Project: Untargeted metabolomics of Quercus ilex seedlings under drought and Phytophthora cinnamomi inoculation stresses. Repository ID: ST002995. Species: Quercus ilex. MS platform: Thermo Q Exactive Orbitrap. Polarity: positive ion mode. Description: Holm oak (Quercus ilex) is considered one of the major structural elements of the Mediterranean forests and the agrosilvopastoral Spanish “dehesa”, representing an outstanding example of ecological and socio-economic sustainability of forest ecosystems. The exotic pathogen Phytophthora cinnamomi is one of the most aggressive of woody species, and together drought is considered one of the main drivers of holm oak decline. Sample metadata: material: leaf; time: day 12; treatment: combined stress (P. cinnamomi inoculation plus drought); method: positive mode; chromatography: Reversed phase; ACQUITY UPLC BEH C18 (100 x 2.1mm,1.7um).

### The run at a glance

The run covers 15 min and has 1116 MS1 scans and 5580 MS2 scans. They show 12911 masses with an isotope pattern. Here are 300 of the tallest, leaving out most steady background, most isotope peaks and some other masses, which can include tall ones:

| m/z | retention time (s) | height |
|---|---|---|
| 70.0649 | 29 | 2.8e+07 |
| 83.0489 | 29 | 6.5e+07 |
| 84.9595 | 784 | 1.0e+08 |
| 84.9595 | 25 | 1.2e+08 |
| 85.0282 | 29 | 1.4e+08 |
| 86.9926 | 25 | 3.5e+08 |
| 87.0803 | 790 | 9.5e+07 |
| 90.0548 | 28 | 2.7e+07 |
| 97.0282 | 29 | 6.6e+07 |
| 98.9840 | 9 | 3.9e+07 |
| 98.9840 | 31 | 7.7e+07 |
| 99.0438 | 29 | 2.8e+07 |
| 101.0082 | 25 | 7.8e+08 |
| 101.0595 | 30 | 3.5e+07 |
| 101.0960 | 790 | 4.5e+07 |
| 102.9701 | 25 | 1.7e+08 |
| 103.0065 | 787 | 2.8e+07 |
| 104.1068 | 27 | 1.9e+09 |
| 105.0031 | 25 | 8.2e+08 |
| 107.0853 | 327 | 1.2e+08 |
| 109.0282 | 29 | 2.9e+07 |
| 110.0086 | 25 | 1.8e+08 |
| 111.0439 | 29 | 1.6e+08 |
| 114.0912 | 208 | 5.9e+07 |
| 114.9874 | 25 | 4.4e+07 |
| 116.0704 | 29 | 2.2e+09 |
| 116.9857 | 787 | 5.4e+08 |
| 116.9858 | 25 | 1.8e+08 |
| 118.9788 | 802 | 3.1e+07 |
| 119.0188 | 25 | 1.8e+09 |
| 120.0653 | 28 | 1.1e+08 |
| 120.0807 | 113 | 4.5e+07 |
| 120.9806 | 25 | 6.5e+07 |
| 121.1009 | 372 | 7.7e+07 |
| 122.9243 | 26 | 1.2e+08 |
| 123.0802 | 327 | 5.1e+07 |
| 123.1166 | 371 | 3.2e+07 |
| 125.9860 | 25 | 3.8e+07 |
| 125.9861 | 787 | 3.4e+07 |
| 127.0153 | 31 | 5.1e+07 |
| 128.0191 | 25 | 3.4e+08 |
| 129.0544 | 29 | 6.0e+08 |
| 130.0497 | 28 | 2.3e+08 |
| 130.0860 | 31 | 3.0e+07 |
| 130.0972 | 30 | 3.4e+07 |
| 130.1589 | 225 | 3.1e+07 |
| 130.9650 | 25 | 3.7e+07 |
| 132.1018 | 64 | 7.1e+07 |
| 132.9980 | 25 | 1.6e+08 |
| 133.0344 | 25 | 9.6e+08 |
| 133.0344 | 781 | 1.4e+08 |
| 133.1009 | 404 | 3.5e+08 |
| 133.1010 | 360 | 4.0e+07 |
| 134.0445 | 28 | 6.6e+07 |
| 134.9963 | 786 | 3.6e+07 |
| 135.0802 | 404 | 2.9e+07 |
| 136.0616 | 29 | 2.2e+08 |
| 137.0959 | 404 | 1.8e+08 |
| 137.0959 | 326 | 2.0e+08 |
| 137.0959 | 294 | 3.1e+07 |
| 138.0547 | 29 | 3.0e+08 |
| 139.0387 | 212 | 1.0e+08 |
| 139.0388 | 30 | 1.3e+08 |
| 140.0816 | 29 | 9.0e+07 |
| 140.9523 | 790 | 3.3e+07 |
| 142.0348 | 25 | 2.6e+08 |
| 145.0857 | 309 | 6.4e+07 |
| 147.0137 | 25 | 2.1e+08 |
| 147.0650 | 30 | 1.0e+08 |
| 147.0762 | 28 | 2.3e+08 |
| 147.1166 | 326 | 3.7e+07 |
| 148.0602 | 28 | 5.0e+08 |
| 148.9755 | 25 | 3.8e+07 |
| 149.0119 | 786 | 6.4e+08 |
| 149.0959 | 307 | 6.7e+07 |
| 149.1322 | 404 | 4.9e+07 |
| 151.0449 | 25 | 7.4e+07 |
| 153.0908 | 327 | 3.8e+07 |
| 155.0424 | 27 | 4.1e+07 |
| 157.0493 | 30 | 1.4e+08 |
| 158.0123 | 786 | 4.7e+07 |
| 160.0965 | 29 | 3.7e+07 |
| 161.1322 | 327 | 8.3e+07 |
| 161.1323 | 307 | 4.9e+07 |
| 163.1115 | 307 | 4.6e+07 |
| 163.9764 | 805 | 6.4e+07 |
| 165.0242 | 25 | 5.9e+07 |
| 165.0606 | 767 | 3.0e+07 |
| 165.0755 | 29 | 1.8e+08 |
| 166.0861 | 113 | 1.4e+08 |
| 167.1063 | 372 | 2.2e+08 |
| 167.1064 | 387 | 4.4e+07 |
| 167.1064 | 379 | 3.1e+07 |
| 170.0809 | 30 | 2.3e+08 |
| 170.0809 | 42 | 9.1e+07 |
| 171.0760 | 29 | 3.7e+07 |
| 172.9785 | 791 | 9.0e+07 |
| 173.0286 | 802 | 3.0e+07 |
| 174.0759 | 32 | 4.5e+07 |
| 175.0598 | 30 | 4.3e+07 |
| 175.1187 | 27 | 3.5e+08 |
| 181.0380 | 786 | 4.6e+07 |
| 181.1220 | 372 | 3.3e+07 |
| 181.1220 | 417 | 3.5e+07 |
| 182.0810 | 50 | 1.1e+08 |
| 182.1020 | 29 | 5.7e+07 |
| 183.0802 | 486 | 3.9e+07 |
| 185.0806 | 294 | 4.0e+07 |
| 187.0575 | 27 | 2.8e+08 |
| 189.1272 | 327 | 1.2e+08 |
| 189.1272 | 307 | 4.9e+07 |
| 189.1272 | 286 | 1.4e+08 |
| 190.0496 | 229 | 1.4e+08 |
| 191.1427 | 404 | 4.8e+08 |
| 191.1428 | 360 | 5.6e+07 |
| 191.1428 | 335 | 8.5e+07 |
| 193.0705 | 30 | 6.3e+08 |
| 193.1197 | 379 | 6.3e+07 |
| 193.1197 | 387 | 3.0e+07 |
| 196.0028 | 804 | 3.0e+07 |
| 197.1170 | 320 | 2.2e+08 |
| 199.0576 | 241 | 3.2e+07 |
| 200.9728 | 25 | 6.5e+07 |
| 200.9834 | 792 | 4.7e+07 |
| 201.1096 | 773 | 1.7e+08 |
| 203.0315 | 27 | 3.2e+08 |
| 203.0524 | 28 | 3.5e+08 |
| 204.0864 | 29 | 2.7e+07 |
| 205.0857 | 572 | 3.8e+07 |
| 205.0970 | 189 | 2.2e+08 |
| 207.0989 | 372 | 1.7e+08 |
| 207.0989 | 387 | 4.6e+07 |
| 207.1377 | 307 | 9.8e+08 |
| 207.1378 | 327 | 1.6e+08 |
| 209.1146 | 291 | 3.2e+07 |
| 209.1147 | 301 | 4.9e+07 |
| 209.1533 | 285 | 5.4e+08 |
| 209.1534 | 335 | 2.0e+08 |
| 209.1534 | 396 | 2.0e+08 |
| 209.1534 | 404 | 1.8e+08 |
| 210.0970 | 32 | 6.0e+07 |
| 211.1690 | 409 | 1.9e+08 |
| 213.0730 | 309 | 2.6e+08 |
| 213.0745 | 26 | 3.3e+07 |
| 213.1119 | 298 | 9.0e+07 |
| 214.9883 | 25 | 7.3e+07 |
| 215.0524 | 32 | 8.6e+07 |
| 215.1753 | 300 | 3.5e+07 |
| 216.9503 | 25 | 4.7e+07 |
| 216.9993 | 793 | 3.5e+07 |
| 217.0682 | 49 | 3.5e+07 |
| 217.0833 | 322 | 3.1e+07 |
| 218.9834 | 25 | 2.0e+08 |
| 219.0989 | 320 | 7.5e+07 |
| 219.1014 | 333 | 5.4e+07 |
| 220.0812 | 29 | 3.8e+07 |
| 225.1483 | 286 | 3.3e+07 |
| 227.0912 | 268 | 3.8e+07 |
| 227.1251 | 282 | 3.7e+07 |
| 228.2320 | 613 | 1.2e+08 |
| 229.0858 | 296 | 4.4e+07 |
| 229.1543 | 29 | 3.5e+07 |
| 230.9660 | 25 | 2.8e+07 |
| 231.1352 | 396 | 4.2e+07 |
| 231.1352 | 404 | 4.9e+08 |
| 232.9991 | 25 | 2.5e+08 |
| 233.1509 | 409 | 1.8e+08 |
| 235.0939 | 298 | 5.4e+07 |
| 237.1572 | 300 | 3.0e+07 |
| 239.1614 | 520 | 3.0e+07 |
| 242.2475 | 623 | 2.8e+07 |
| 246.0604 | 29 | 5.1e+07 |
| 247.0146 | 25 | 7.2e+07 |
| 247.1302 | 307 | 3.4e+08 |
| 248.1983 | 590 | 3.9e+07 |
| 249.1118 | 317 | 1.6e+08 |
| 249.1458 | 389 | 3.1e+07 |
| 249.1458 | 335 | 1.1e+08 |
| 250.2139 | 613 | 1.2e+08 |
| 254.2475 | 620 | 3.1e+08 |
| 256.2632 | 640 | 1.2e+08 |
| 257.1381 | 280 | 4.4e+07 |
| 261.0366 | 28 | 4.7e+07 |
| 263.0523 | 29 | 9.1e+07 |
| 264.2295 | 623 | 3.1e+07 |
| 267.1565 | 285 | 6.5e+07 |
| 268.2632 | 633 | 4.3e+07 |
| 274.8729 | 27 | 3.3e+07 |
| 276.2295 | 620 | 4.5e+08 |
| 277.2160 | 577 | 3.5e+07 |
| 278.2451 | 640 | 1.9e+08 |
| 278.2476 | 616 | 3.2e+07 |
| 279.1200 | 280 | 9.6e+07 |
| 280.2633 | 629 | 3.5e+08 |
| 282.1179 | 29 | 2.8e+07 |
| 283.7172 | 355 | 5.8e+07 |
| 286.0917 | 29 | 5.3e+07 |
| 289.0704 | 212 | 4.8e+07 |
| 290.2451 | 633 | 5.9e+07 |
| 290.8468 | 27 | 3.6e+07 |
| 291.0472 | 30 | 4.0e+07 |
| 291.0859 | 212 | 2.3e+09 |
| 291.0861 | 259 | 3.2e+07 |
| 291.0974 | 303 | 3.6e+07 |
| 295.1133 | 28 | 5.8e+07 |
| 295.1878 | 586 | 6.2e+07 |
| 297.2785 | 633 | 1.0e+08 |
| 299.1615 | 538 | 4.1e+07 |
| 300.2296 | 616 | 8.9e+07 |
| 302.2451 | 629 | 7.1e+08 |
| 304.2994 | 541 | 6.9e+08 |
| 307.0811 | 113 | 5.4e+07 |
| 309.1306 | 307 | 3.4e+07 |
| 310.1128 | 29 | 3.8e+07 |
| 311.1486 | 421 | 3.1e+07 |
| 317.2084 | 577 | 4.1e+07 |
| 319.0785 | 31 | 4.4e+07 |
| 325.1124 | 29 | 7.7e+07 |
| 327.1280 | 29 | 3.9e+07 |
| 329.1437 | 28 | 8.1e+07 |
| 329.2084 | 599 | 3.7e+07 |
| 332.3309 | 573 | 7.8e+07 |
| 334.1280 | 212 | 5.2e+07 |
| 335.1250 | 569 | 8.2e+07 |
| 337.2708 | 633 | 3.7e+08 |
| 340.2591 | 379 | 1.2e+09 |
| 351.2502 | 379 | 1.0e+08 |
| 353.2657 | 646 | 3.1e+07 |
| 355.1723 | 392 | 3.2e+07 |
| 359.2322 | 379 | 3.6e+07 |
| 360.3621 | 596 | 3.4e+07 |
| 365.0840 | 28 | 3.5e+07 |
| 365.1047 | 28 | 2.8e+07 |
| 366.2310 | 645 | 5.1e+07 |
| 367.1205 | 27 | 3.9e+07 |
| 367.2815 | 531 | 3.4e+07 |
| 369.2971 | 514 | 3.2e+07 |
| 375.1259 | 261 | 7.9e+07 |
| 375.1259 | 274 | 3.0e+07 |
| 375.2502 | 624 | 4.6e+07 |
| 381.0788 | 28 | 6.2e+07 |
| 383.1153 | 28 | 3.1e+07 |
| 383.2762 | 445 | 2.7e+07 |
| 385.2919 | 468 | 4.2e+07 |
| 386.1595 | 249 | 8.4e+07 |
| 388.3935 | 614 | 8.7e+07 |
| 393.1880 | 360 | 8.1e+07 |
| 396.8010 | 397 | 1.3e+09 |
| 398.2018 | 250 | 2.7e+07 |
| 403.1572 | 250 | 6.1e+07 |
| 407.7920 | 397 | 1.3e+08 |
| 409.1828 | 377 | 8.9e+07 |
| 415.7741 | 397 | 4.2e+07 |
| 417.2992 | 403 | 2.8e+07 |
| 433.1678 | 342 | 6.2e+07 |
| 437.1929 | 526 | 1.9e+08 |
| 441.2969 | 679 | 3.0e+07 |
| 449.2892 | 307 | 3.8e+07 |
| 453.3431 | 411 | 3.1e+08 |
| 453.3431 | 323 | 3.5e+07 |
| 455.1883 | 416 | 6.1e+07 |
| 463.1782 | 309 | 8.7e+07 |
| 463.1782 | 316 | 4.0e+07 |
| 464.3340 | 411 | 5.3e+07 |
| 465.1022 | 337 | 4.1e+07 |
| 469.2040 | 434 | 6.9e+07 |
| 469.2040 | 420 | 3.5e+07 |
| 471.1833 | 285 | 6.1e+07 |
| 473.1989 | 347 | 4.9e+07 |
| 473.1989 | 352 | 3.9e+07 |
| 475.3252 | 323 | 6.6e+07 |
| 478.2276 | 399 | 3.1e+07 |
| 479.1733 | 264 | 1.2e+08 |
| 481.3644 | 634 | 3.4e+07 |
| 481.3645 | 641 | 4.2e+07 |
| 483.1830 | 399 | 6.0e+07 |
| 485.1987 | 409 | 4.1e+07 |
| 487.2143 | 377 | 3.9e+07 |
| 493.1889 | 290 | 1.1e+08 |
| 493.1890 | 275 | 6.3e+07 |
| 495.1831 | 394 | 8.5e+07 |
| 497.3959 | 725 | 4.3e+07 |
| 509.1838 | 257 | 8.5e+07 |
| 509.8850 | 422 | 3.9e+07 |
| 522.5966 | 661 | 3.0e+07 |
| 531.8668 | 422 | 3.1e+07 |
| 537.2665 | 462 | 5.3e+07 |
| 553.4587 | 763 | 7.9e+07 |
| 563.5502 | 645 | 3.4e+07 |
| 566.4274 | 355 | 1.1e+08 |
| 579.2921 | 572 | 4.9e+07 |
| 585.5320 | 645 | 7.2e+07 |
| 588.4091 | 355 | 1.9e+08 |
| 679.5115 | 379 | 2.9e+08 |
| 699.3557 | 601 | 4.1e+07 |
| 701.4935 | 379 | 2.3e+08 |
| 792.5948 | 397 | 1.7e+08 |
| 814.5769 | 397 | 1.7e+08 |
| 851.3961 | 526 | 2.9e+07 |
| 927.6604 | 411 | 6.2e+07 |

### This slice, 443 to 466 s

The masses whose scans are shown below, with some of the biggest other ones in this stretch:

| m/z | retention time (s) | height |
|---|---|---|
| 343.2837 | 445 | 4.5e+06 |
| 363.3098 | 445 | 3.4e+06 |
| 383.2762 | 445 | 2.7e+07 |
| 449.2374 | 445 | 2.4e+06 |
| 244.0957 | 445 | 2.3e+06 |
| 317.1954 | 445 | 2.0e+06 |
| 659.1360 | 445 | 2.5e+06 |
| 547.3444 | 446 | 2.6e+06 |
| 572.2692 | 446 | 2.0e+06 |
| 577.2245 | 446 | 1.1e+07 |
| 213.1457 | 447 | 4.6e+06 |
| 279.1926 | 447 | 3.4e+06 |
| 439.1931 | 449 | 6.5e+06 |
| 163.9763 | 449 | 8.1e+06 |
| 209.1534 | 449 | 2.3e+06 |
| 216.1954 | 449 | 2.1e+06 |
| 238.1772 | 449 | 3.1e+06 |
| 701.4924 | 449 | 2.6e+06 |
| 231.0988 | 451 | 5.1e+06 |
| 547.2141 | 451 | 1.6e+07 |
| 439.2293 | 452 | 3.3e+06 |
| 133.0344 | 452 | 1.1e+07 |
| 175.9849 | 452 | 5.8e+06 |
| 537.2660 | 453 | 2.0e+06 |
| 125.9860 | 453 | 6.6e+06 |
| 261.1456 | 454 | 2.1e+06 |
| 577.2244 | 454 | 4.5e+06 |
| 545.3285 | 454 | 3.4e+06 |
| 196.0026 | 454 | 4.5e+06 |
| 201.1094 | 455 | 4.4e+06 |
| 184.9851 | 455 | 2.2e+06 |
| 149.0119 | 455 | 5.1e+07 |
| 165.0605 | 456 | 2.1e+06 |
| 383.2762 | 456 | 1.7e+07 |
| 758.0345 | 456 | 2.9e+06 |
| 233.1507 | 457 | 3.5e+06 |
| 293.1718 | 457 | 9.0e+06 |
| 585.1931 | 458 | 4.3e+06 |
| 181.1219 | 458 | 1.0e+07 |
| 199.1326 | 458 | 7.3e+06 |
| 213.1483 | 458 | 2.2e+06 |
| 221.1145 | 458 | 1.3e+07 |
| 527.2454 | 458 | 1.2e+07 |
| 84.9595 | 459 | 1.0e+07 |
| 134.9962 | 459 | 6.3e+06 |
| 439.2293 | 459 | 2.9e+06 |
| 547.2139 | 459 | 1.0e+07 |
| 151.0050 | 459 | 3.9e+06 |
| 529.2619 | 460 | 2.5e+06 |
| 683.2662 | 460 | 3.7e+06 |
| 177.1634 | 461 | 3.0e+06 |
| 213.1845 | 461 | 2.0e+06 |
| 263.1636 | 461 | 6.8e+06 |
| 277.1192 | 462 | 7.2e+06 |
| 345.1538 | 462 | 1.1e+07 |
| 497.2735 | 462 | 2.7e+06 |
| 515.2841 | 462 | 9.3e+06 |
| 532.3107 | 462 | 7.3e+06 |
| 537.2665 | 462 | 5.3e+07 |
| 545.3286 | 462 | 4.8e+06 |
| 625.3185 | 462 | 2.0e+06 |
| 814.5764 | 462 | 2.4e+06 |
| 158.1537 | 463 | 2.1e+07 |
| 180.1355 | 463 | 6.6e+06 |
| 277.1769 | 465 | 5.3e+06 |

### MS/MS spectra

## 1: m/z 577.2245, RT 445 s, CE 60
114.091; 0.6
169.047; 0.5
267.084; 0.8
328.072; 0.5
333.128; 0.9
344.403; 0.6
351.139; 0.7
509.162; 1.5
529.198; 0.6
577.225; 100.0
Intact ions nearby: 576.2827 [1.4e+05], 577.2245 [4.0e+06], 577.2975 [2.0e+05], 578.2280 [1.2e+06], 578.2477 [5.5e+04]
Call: Best ion formula, uncertain: C27H38NaO12+. A better scan would help confirm this.

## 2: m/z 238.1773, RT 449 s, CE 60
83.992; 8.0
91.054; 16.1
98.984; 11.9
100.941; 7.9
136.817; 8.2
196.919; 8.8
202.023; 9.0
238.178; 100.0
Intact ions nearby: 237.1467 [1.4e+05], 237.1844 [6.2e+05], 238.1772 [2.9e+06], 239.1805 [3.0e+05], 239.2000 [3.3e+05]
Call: The ion is C12H25NNaO2+. Another ion of the same compound would help confirm this.

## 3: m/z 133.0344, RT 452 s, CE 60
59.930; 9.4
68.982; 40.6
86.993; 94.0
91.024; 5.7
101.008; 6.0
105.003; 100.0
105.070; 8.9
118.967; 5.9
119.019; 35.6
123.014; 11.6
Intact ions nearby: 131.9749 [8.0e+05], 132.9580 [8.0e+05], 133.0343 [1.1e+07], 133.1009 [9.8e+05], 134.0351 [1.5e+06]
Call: Reads as magnesium adduct ion (MgC3H9O4+). Estimated probability 0.97.

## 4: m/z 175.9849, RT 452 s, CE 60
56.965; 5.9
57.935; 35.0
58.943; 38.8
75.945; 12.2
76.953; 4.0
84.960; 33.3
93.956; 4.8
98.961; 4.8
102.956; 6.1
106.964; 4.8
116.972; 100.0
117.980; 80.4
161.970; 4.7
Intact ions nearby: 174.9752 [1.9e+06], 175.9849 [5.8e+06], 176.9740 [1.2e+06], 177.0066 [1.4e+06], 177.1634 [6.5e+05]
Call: Likely inorganic or metal-containing ion. Estimated probability 0.80.

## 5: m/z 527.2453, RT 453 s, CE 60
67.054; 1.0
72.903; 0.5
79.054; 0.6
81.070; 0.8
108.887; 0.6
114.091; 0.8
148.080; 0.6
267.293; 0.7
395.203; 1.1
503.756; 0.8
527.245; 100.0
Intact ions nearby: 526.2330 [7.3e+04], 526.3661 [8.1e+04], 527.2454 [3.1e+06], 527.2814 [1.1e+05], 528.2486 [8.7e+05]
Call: The ion is C24H40NaO11+. A better scan would help confirm this.

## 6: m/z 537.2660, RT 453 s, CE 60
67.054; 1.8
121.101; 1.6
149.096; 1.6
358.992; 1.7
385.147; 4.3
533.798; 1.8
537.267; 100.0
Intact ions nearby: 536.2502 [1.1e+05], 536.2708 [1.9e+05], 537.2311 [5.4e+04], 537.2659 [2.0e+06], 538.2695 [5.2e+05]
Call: Best ion formula, uncertain: C26H42NaO10+. Estimated probability 0.64.
Fragment ions: m/z 67.054 C5H7+; m/z 121.101 C9H13+; m/z 149.096 C10H13O+; m/z 385.147 C16H26NaO9+; m/z 537.267 C26H42NaO10+ (precursor)

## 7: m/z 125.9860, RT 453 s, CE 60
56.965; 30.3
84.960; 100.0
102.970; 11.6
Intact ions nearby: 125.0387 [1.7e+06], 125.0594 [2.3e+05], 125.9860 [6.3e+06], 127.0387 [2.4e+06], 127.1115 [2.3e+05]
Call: Reads as calcium adduct ion (CaC3H4NO2+). Estimated probability 0.65.

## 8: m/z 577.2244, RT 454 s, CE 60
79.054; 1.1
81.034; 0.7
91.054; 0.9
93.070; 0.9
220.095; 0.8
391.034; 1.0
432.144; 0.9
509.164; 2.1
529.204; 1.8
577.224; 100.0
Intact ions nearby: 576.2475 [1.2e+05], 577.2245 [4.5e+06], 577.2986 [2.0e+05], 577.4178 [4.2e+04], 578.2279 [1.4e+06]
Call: Best ion formula, uncertain: C27H38NaO12+. A better scan would help confirm this. Estimated probability 0.79.
Fragment ions: m/z 79.054 C6H7+; m/z 81.034 C5H5O+; m/z 91.054 C7H7+; m/z 93.070 C7H9+; m/z 529.204 C26H34NaO10+; m/z 577.224 C27H38NaO12+ (precursor)

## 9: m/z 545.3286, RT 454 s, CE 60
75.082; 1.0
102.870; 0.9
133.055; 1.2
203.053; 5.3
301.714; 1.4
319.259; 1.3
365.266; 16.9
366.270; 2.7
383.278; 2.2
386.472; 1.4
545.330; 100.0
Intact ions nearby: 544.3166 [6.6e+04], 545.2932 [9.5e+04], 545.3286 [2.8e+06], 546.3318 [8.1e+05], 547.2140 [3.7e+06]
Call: Best ion formula, uncertain: C26H50NaO10+. Estimated probability 0.66.
Fragment ions: m/z 203.053 C6H12NaO6+; m/z 365.266 C20H38NaO4+; m/z 545.330 C26H50NaO10+ (precursor)

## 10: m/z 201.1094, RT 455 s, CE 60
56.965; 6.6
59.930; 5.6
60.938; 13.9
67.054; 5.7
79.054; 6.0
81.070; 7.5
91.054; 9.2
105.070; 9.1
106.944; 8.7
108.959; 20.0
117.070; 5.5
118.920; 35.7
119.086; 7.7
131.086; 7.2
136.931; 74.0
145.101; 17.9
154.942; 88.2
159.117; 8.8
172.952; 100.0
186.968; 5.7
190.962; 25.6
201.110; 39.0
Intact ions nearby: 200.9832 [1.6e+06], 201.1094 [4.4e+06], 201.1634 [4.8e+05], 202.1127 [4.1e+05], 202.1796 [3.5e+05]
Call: Likely inorganic or metal-containing ion. Estimated probability 0.80.

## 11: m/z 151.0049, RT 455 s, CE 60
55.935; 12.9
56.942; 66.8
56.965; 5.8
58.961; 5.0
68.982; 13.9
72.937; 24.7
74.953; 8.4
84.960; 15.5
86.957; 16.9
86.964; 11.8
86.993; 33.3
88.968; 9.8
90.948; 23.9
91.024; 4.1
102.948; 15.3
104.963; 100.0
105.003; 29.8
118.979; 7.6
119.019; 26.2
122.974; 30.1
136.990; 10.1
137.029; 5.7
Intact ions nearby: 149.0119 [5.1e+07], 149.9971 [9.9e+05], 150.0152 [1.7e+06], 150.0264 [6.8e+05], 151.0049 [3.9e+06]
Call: Likely inorganic or metal-containing ion. Estimated probability 0.80.

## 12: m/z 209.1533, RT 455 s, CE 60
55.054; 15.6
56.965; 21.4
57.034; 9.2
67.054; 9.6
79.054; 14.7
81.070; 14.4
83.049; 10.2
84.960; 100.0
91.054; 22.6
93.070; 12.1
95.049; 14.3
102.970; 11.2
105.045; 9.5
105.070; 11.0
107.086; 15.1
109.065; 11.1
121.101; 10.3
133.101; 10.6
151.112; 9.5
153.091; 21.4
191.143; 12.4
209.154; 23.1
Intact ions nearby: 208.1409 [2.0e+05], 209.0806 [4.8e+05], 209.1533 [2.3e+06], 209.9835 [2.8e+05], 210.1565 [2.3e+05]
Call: The ion is C13H21O2+. Estimated probability 0.99.
Fragment ions: m/z 55.054 C4H7+; m/z 57.034 C3H5O+; m/z 67.054 C5H7+; m/z 79.054 C6H7+; m/z 81.070 C6H9+; m/z 83.049 C5H7O+; m/z 91.054 C7H7+; m/z 93.070 C7H9+; m/z 95.049 C6H7O+; m/z 105.070 C8H9+; m/z 107.086 C8H11+; m/z 109.065 C7H9O+; m/z 121.101 C9H13+; m/z 133.101 C10H13+; m/z 151.112 C10H15O+; m/z 153.091 C9H13O2+; m/z 191.143 C13H19O+; m/z 209.154 C13H21O2+ (precursor)

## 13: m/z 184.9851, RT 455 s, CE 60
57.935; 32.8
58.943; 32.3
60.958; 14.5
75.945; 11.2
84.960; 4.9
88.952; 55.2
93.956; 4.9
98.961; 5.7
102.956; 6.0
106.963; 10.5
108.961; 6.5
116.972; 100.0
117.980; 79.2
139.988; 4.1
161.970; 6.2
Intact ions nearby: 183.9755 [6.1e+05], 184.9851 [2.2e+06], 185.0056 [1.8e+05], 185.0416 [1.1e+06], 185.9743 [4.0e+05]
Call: Likely inorganic or metal-containing ion. Estimated probability 0.65.

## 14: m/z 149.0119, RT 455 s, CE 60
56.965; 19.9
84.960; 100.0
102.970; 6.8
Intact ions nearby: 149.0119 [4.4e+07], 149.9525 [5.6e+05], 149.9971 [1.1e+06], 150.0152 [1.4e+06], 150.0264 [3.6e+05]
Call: Reads as calcium adduct ion (CaC3H9O4+). Estimated probability 0.96.

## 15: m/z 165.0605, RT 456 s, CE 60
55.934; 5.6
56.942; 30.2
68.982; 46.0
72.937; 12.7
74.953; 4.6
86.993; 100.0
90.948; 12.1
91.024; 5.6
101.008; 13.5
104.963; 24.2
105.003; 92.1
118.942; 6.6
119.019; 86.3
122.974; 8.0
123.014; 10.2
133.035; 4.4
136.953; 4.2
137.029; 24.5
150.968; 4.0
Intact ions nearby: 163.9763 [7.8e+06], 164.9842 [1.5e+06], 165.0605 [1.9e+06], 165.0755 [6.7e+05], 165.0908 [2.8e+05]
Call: Reads as magnesium adduct ion (MgC4H13O5+). Estimated probability 0.82. The spectrum may be mixed.

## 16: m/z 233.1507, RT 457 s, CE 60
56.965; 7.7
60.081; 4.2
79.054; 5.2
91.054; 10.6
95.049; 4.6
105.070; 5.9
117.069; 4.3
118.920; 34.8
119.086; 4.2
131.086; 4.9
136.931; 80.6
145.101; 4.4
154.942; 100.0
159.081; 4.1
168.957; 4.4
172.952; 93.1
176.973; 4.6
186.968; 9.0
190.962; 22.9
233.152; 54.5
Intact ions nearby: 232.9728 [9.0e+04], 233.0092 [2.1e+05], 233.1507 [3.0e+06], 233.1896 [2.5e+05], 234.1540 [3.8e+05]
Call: Likely inorganic or metal-containing ion. Estimated probability 0.80.

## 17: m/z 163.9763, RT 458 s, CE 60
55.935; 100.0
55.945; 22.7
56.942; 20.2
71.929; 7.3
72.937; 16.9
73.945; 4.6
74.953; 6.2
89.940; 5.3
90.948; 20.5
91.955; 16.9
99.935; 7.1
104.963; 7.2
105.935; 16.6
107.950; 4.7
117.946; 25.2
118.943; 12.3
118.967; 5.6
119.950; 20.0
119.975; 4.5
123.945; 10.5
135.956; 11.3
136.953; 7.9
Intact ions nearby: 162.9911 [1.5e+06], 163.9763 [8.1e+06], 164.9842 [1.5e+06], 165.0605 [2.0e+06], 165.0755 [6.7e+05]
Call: Likely inorganic or metal-containing ion. Estimated probability 0.80.

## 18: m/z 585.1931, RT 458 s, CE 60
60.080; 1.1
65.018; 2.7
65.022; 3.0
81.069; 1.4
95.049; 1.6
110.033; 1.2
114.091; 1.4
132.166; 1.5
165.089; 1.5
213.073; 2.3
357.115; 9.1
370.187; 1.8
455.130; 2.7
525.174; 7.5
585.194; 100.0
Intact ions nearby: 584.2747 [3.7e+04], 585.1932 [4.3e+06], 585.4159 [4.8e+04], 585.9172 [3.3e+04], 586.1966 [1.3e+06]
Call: Likely formula C28H34O12 ([M+Na]+, ion C28H34NaO12+). Estimated probability 0.88.
Fragment ions: m/z 81.069 C6H9+; m/z 95.049 C6H7O+; m/z 165.089 C8H14NaO2+; m/z 213.073 C8H14NaO5+; m/z 357.115 C14H22NaO9+; m/z 455.130 C22H24NaO9+; m/z 585.194 C28H34NaO12+ (precursor)

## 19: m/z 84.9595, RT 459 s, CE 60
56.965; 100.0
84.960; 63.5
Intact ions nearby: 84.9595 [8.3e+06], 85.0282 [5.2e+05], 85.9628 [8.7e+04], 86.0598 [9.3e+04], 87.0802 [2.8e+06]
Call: Likely inorganic or metal-containing ion. Estimated probability 0.80.

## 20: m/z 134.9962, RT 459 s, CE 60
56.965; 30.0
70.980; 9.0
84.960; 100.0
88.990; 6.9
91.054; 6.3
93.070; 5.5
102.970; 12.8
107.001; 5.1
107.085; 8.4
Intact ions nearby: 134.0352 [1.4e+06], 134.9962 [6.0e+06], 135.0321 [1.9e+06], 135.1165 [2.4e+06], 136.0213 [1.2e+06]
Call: Reads as calcium adduct ion (CaC2H7O4+). Estimated probability 0.78.

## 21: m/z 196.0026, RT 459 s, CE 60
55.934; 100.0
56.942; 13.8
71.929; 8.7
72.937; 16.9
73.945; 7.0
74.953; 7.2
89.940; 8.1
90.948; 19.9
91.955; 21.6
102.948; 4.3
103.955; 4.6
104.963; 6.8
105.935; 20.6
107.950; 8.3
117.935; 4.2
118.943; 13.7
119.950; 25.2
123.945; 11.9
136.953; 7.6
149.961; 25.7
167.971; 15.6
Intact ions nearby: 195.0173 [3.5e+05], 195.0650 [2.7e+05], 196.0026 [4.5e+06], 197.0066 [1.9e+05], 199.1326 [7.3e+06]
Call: Likely inorganic or metal-containing ion. Estimated probability 0.80.

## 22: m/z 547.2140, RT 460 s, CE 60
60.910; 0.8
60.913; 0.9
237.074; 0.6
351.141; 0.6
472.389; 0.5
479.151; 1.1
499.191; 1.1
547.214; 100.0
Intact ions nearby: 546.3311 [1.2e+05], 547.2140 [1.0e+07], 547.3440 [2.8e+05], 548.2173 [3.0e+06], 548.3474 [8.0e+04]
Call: Likely formula C26H36O11 ([M+Na]+, ion C26H36NaO11+).

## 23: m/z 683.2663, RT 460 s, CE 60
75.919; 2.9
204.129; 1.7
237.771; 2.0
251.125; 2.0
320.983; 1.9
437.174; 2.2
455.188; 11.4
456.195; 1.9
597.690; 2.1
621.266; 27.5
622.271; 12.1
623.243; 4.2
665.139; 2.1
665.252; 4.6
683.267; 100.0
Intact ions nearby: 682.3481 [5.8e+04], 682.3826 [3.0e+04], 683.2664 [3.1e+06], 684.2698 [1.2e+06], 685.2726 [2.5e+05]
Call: Likely formula C34H44O13 ([M+Na]+, ion C34H44NaO13+). Estimated probability 0.82.
Fragment ions: m/z 251.125 C12H20NaO4+; m/z 455.188 C20H32NaO10+; m/z 621.266 C33H42NaO10+; m/z 683.267 C34H44NaO13+ (precursor)

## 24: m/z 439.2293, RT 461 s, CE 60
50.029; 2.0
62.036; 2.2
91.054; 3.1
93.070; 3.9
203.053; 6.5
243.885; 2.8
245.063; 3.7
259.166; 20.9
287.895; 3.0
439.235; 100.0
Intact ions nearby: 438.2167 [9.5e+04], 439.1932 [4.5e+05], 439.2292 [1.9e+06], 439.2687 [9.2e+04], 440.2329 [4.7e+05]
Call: Losses from the precursor: C6H12O6 to 259.166. Low-mass fragments fit 93.070 C7H9+, 91.054 C7H7+.

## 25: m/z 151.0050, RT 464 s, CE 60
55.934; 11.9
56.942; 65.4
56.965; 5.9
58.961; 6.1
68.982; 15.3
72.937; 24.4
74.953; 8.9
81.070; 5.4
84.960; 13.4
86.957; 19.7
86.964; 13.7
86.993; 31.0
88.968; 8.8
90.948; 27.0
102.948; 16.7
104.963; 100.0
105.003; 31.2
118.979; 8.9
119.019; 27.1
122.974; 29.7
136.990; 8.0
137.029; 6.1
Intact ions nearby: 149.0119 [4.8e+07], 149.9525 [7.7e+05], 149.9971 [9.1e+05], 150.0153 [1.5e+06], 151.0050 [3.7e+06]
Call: Likely inorganic or metal-containing ion. Estimated probability 0.80.

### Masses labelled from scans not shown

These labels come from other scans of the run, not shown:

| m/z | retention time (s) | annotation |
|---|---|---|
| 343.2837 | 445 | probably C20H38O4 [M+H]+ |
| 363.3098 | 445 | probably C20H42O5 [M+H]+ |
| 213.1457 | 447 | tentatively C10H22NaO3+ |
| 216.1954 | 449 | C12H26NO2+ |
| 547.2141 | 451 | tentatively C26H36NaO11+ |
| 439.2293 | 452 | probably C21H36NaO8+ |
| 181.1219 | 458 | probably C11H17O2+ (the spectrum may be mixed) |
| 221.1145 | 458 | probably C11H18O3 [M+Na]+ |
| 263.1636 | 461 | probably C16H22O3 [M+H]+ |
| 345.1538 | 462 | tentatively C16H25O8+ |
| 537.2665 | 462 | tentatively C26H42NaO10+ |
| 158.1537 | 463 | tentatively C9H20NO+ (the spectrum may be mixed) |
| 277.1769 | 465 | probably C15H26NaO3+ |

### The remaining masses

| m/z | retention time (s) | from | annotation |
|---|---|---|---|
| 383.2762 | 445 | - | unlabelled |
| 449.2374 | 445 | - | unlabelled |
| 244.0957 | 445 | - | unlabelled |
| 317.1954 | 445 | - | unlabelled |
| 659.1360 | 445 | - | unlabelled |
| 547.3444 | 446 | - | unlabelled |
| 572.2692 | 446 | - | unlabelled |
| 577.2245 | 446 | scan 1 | tentatively C27H38NaO12+ |
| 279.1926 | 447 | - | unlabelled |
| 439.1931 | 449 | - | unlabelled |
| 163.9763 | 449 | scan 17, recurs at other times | probably an inorganic or metal-containing ion (perhaps background, or a peak's tail) |
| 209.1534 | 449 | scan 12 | C13H21O2+ |
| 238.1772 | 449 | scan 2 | probably C12H25NNaO2+ |
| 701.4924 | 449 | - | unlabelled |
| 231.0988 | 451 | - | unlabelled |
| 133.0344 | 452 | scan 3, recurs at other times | probably a magnesium adduct ion (perhaps background, or a peak's tail) |
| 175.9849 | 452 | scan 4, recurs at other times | probably an inorganic or metal-containing ion (perhaps background, or a peak's tail) |
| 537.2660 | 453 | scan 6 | tentatively C26H42NaO10+ |
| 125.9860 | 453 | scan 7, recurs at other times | probably a calcium adduct ion (perhaps background, or a peak's tail) |
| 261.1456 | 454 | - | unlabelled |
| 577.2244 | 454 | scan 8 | tentatively C27H38NaO12+ |
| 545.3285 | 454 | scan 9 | tentatively C26H50NaO10+ |
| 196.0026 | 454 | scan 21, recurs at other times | probably an inorganic or metal-containing ion (perhaps background, or a peak's tail) |
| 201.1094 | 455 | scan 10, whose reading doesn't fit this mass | unlabelled |
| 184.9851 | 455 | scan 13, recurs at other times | probably an inorganic or metal-containing ion (perhaps background, or a peak's tail) |
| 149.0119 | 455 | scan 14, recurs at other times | probably a calcium adduct ion (perhaps background, or a peak's tail) |
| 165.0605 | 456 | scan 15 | probably a magnesium adduct ion |
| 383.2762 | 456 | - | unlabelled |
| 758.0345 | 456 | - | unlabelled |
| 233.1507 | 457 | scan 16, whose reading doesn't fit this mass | unlabelled |
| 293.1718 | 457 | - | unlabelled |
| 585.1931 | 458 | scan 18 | probably C28H34O12 [M+Na]+ |
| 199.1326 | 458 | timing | probably [M+H]+ of the molecule that gives 221.1145 (C11H18O3) |
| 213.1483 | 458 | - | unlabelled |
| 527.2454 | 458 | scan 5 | probably C24H40NaO11+ |
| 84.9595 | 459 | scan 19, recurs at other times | probably an inorganic or metal-containing ion (perhaps background, or a peak's tail) |
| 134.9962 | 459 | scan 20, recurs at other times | probably a calcium adduct ion (perhaps background, or a peak's tail) |
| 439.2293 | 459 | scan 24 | unlabelled |
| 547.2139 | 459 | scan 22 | probably C26H36O11 [M+Na]+ |
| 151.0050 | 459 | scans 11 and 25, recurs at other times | probably an inorganic or metal-containing ion (perhaps background, or a peak's tail) |
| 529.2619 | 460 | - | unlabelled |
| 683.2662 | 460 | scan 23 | probably C34H44O13 [M+Na]+ |
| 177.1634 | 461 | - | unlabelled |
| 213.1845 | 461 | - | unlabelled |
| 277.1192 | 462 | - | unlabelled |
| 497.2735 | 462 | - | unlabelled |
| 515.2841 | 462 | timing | probably [M+H]+ of the molecule that gives 537.2665 (tentatively C26H42O10) |
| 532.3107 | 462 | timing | probably [M+NH4]+ of the molecule that gives 537.2665 (tentatively C26H42O10) |
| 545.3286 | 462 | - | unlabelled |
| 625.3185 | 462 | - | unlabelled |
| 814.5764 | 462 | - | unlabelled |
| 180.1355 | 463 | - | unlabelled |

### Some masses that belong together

- At 458 s, 2 masses probably come from one molecule, C11H18O3: 221.1145 [M+Na]+ and 199.1326 [M+H]+.
- At 462 s, 3 masses probably come from one molecule, C26H42O10: 537.2665 [M+Na]+, 515.2841 [M+H]+ and 532.3107 [M+NH4]+.